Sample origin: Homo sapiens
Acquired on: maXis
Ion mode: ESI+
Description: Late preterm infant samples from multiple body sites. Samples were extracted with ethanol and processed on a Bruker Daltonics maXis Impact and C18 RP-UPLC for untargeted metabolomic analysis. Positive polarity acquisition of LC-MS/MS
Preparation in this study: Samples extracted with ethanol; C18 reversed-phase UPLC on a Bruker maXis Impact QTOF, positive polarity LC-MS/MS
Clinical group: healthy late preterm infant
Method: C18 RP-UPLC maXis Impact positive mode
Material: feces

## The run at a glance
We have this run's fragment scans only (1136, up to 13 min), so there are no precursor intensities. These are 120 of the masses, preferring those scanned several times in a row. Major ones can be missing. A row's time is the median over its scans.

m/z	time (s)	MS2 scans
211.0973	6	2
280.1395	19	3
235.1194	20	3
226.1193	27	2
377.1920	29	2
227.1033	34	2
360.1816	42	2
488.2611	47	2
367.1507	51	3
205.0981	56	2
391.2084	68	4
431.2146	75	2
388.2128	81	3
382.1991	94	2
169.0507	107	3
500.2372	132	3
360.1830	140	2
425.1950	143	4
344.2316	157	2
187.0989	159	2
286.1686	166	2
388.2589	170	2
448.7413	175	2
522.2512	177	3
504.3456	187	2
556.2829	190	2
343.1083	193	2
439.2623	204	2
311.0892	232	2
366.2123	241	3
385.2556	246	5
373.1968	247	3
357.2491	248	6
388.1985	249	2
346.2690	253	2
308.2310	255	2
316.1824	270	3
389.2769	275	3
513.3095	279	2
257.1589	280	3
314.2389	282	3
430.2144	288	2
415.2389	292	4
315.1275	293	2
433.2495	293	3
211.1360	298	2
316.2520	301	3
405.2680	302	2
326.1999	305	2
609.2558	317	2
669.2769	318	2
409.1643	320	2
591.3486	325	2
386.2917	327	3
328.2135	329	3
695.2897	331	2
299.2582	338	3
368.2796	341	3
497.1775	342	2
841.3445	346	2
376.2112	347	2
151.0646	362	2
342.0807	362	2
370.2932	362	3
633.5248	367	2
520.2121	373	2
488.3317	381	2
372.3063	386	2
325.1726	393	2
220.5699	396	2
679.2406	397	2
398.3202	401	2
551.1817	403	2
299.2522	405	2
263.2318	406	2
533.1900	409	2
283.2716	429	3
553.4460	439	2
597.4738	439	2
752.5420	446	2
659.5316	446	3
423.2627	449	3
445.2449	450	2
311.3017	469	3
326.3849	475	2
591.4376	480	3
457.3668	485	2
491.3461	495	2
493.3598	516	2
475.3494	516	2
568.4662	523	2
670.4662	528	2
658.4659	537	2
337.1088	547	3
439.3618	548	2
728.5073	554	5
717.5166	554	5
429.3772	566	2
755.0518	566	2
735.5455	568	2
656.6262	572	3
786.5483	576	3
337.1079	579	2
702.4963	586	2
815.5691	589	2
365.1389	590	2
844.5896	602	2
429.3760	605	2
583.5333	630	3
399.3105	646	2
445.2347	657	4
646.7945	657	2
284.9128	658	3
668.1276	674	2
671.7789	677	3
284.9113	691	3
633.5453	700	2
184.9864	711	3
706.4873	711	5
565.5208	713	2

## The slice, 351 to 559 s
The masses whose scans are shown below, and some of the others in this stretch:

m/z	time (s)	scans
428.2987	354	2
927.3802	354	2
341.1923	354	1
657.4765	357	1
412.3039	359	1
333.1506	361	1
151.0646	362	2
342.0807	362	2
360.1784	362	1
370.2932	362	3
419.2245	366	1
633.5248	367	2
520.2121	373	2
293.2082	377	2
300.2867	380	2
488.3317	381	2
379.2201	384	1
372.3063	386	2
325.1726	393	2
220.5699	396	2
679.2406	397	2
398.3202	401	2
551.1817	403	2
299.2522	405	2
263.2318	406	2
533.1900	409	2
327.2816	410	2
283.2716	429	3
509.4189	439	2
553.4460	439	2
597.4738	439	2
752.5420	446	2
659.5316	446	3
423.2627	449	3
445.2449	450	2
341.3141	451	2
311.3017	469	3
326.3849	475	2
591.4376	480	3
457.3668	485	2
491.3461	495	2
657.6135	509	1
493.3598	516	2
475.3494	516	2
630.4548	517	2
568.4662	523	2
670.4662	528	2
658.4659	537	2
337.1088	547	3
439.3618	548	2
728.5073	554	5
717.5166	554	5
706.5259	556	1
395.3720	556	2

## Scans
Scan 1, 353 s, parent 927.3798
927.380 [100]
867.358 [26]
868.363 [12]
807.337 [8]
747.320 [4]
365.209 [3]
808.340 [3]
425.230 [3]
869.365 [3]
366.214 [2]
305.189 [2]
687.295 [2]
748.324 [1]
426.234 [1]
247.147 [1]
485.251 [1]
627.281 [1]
Mass differences fit C2H4O2 to 867.358, C6H12O6 to 747.320.

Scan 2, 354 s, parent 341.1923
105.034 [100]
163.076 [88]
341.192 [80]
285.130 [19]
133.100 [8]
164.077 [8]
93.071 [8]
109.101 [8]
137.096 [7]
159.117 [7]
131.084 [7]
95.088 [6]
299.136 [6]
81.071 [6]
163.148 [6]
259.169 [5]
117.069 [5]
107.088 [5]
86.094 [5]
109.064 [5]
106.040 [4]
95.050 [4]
Mass differences fit C4H8 to 285.130. Low-mass fragments fit 107.088 C8H11+, 95.088 C7H11+, 81.071 C6H9+. Ranked ion formulas (unconfirmed): C17H29N2O3S+ 0.17.

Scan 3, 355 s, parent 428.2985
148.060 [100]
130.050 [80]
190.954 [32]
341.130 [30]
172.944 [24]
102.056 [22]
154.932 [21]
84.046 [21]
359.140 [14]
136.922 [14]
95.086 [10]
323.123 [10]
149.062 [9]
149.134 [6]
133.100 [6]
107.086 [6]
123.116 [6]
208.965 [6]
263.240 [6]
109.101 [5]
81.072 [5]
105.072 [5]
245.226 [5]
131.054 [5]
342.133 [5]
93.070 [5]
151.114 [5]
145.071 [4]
Ion C23H42NO6+, likely [M+H]+ of C23H41NO6; structure open. (p = 0.85). Likely class: Carboxylic acids and derivatives. A better scan would help confirm this.
Peak formulas, by exact mass:
- m/z 81.072 C6H9+
- m/z 84.046 C4H6NO+
- m/z 93.070 C7H9+
- m/z 95.086 C7H11+
- m/z 102.056 C4H8NO2+
- m/z 105.072 C8H9+
- m/z 107.086 C8H11+
- m/z 109.101 C8H13+
- m/z 123.116 C9H15+
- m/z 130.050 C5H8NO3+
- m/z 148.060 C5H10NO4+
- m/z 149.134 C11H17+
- m/z 151.114 C10H15O+
- m/z 245.226 C18H29+ loss of C5H13NO6
- m/z 263.240 C18H31O+ loss of C5H11NO5

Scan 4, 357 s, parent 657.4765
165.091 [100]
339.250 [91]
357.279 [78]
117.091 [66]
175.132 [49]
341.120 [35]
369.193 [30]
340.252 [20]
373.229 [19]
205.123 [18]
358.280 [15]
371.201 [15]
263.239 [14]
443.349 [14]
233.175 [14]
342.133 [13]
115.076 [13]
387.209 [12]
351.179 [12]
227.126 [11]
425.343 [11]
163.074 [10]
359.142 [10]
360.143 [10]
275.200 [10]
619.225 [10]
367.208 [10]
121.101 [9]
Tentative composition C40H65O7+. (p = 0.53).
Peak formulas, by exact mass:
- m/z 115.076 C6H11O2+
- m/z 117.091 C6H13O2+
- m/z 121.101 C9H13+
- m/z 165.091 C10H13O2+
- m/z 205.123 C13H17O2+
- m/z 233.175 C12H25O4+
- m/z 263.239 C18H31O+
- m/z 275.200 C18H27O2+
- m/z 357.279 C24H37O2+
- m/z 369.193 C19H29O7+
- m/z 373.229 C19H33O7+
- m/z 425.343 C29H45O2+

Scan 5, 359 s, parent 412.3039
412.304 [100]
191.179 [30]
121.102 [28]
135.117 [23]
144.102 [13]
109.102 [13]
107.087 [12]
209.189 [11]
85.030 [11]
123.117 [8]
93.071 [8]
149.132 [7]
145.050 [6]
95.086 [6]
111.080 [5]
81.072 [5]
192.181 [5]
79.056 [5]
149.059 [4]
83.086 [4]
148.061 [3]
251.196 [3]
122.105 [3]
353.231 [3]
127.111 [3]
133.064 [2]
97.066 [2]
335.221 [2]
Ion formula C23H42NO5+; adduct and structure open. (p = 0.97).
Peak formulas, by exact mass:
- m/z 79.056 C6H7+
- m/z 81.072 C6H9+
- m/z 83.086 C6H11+
- m/z 85.030 C4H5O2+
- m/z 93.071 C7H9+
- m/z 95.086 C7H11+
- m/z 97.066 C6H9O+
- m/z 107.087 C8H11+
- m/z 109.102 C8H13+
- m/z 111.080 C7H11O+
- m/z 121.102 C9H13+
- m/z 123.117 C9H15+
- m/z 127.111 C8H15O+
- m/z 133.064 C9H9O+
- m/z 135.117 C10H15+
- m/z 144.102 C7H14NO2+
- m/z 145.050 C6H9O4+
- m/z 148.061 C5H10NO4+
- m/z 209.189 C14H25O+
- m/z 335.221 C20H31O4+
- m/z 412.304 precursor

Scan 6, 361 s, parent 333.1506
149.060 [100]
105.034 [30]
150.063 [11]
Ranked ion formulas (unconfirmed): C14H25N2O5S+ 0.08.

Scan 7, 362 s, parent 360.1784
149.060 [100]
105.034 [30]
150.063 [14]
Tentative composition C20H26NO5+. A better scan would help confirm this. (p = 0.83).
Peak formulas, by exact mass:
- m/z 105.034 C7H5O+
- m/z 149.060 C9H9O2+

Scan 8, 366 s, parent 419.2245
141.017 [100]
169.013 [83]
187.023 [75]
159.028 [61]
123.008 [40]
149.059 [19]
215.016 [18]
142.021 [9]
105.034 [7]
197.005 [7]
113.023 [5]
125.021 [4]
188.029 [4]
Tentative composition C20H35O9+.

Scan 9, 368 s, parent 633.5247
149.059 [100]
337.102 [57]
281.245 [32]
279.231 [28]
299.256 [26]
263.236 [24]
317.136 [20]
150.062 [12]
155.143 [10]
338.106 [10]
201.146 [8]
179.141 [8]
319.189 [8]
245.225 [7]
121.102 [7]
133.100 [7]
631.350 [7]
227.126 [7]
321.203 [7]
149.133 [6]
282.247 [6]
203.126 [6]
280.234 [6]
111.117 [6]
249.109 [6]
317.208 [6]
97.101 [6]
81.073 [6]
Tentative composition C36H73O8+. (p = 0.89).
Peak formulas, by exact mass:
- m/z 97.101 C7H13+
- m/z 111.117 C8H15+
- m/z 121.102 C9H13+
- m/z 149.059 C9H9O2+
- m/z 149.133 C11H17+
- m/z 155.143 C10H19O+
- m/z 263.236 C18H31O+
- m/z 279.231 C18H31O2+

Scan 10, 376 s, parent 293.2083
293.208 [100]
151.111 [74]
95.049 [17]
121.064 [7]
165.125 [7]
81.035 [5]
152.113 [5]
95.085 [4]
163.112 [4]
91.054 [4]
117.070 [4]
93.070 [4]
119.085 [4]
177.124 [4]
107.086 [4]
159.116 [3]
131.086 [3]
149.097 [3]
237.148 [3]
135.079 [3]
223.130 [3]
Ranked ion formulas (unconfirmed): C13H29N2O5+ 0.83. The first would be C13H28N2O5 as [M+H]+. If C13H29N2O5+: peaks explained: 237.148 C9H21N2O5+, 223.130 C8H19N2O5+, 177.124 C7H17N2O3+, 165.125 C6H17N2O3+, 163.112 C11H15O+, 151.111 C5H15N2O3+, 149.097 C10H13O+, 135.079 C4H11N2O3+, 131.086 C10H11+, 121.064 C8H9O+, 119.085 C9H11+, 117.070 C9H9+, 107.086 C8H11+, 95.085 C7H11+, 95.049 C6H7O+, 93.070 C7H9+, 91.054 C7H7+, 81.035 C5H5O+.

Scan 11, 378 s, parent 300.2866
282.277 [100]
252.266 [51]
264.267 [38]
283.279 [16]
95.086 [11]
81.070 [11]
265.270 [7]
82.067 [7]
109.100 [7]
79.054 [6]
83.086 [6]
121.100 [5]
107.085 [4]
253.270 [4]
Mass differences fit H2O to 282.277, 2 H2O to 264.267. Low-mass fragments fit 83.086 C6H11+, 82.067 C5H8N+.

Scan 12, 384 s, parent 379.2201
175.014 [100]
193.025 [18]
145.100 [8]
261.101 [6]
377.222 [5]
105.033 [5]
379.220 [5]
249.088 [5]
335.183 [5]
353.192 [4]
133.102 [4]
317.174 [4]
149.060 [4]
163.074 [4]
Unknown.

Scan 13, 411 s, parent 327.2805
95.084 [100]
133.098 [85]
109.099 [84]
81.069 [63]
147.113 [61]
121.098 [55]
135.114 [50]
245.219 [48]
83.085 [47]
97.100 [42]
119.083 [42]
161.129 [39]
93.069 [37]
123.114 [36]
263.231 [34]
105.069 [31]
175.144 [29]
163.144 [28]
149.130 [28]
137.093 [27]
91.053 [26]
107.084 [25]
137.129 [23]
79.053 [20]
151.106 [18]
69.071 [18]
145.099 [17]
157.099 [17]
Low-mass fragments fit 83.085 C6H11+, 69.071 C5H9+.

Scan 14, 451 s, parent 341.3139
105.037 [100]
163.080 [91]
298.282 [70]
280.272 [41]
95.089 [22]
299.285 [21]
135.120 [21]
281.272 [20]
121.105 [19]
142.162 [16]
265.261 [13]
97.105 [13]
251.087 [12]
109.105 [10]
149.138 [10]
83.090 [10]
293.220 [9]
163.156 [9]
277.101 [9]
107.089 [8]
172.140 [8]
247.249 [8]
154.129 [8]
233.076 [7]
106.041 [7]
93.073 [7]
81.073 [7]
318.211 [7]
No confident match or formula.

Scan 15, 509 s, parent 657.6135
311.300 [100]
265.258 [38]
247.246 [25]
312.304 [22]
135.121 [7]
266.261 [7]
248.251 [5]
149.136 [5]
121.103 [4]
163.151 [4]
Ion formula C40H81O6+; adduct and structure open. (p = 0.99).
Peak formulas, by exact mass:
- m/z 121.103 C9H13+
- m/z 163.151 C12H19+
- m/z 247.246 C18H31+
- m/z 265.258 C18H33O+
- m/z 311.300 C20H39O2+

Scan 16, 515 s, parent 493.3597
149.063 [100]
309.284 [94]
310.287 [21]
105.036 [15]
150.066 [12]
Ion C29H49O6+, likely [M+H]+ of C29H48O6; structure open. (p = 0.98).
Peak formulas, by exact mass:
- m/z 105.036 C7H5O+
- m/z 149.063 C9H9O2+
- m/z 309.284 C20H37O2+ loss of C9H12O4
Chance of each structure for C29H48O6 [M+H]+:
- CCCCCCC(O)CCCCCCCCCCC(=O)OCCOCCOC(=O)c1ccccc1 (in silico) 20%
- none of these 80%

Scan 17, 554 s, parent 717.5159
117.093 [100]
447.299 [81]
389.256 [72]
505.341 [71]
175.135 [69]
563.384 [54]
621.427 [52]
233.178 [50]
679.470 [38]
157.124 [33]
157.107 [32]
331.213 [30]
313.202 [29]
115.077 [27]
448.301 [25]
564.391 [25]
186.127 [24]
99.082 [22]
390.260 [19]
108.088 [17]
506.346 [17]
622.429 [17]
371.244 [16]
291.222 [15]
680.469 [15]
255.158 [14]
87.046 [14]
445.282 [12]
Low-mass fragments fit 87.046 C4H7O2+.

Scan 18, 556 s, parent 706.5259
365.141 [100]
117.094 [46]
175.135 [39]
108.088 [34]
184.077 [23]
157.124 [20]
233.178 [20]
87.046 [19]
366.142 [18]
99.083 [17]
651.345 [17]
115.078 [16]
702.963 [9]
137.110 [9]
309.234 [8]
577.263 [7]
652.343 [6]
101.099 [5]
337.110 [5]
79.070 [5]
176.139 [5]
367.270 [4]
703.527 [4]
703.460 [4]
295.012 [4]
Low-mass fragments fit 137.110 C8H13N2+, 115.078 C6H11O2+, 101.099 C6H13O+, 99.083 C6H11O+, 87.046 C4H7O2+.

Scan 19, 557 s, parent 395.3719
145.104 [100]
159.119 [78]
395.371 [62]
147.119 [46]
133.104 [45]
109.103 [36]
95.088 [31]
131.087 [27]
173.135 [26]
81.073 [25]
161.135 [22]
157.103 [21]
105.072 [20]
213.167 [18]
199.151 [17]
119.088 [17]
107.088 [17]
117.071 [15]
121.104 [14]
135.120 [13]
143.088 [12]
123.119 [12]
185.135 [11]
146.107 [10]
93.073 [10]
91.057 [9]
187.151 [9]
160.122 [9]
Ion C29H47+, likely [M+H-2H2O]+ of C29H50O2; structure open. (p = 0.90). Likely class: Steroids and steroid derivatives.
Peak formulas, by exact mass:
- m/z 91.057 C7H7+
- m/z 95.088 C7H11+
- m/z 105.072 C8H9+
- m/z 107.088 C8H11+
- m/z 109.103 C8H13+
- m/z 117.071 C9H9+
- m/z 119.088 C9H11+
- m/z 123.119 C9H15+
- m/z 131.087 C10H11+
- m/z 133.104 C10H13+
- m/z 135.120 C10H15+
- m/z 143.088 C11H11+
- m/z 145.104 C11H13+
- m/z 147.119 C11H15+
- m/z 157.103 C12H13+
- m/z 159.119 C12H15+
- m/z 161.135 C12H17+
- m/z 173.135 C13H17+
- m/z 185.135 C14H17+
- m/z 187.151 C14H19+
- m/z 199.151 C15H19+ loss of C14H28
- m/z 213.167 C16H21+ loss of C13H26
- m/z 395.371 precursor

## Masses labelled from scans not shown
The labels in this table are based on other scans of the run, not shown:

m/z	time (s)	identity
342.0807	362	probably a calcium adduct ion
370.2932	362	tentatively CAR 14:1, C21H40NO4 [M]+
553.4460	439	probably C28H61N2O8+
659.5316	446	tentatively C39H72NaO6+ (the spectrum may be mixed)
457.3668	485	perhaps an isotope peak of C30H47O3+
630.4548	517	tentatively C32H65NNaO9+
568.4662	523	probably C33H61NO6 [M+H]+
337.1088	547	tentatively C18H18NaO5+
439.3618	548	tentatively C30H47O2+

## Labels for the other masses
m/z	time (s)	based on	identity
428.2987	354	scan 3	probably C23H41NO6 [M+H]+
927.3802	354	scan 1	unassigned
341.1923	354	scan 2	unassigned
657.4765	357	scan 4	tentatively C40H65O7+
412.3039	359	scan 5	C23H42NO5+
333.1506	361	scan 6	unassigned
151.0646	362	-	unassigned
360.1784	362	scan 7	tentatively C20H26NO5+
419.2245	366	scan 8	tentatively C20H35O9+
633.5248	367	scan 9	tentatively C36H73O8+
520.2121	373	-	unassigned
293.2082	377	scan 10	unassigned
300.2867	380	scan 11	unassigned
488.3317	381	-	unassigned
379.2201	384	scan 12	unassigned
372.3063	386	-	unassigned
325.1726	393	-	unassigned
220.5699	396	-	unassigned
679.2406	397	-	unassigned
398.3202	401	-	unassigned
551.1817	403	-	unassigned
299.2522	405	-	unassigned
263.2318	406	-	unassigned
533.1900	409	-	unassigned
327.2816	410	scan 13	unassigned
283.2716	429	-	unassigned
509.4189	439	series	probably a PEG-type polymer or detergent, in a series 44.026 Da apart in neutral mass
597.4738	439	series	probably a PEG-type polymer or detergent, in a series 44.026 Da apart in neutral mass
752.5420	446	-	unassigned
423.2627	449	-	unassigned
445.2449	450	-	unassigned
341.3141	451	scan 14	unassigned
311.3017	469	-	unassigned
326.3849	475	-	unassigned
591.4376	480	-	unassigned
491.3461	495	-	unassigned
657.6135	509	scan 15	C40H81O6+
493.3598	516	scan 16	probably C29H48O6 [M+H]+
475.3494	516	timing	probably [M+H-H2O]+ of the molecule that gives 493.3598 (C29H48O6)
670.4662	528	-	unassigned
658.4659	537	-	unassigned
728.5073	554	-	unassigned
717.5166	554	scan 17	unassigned
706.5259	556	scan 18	unassigned
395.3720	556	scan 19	probably C29H50O2 [M+H-2H2O]+

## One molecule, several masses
- At 516 s, 2 masses probably come from one molecule, C29H48O6: 493.3598 [M+H]+ and 475.3494 [M+H-H2O]+.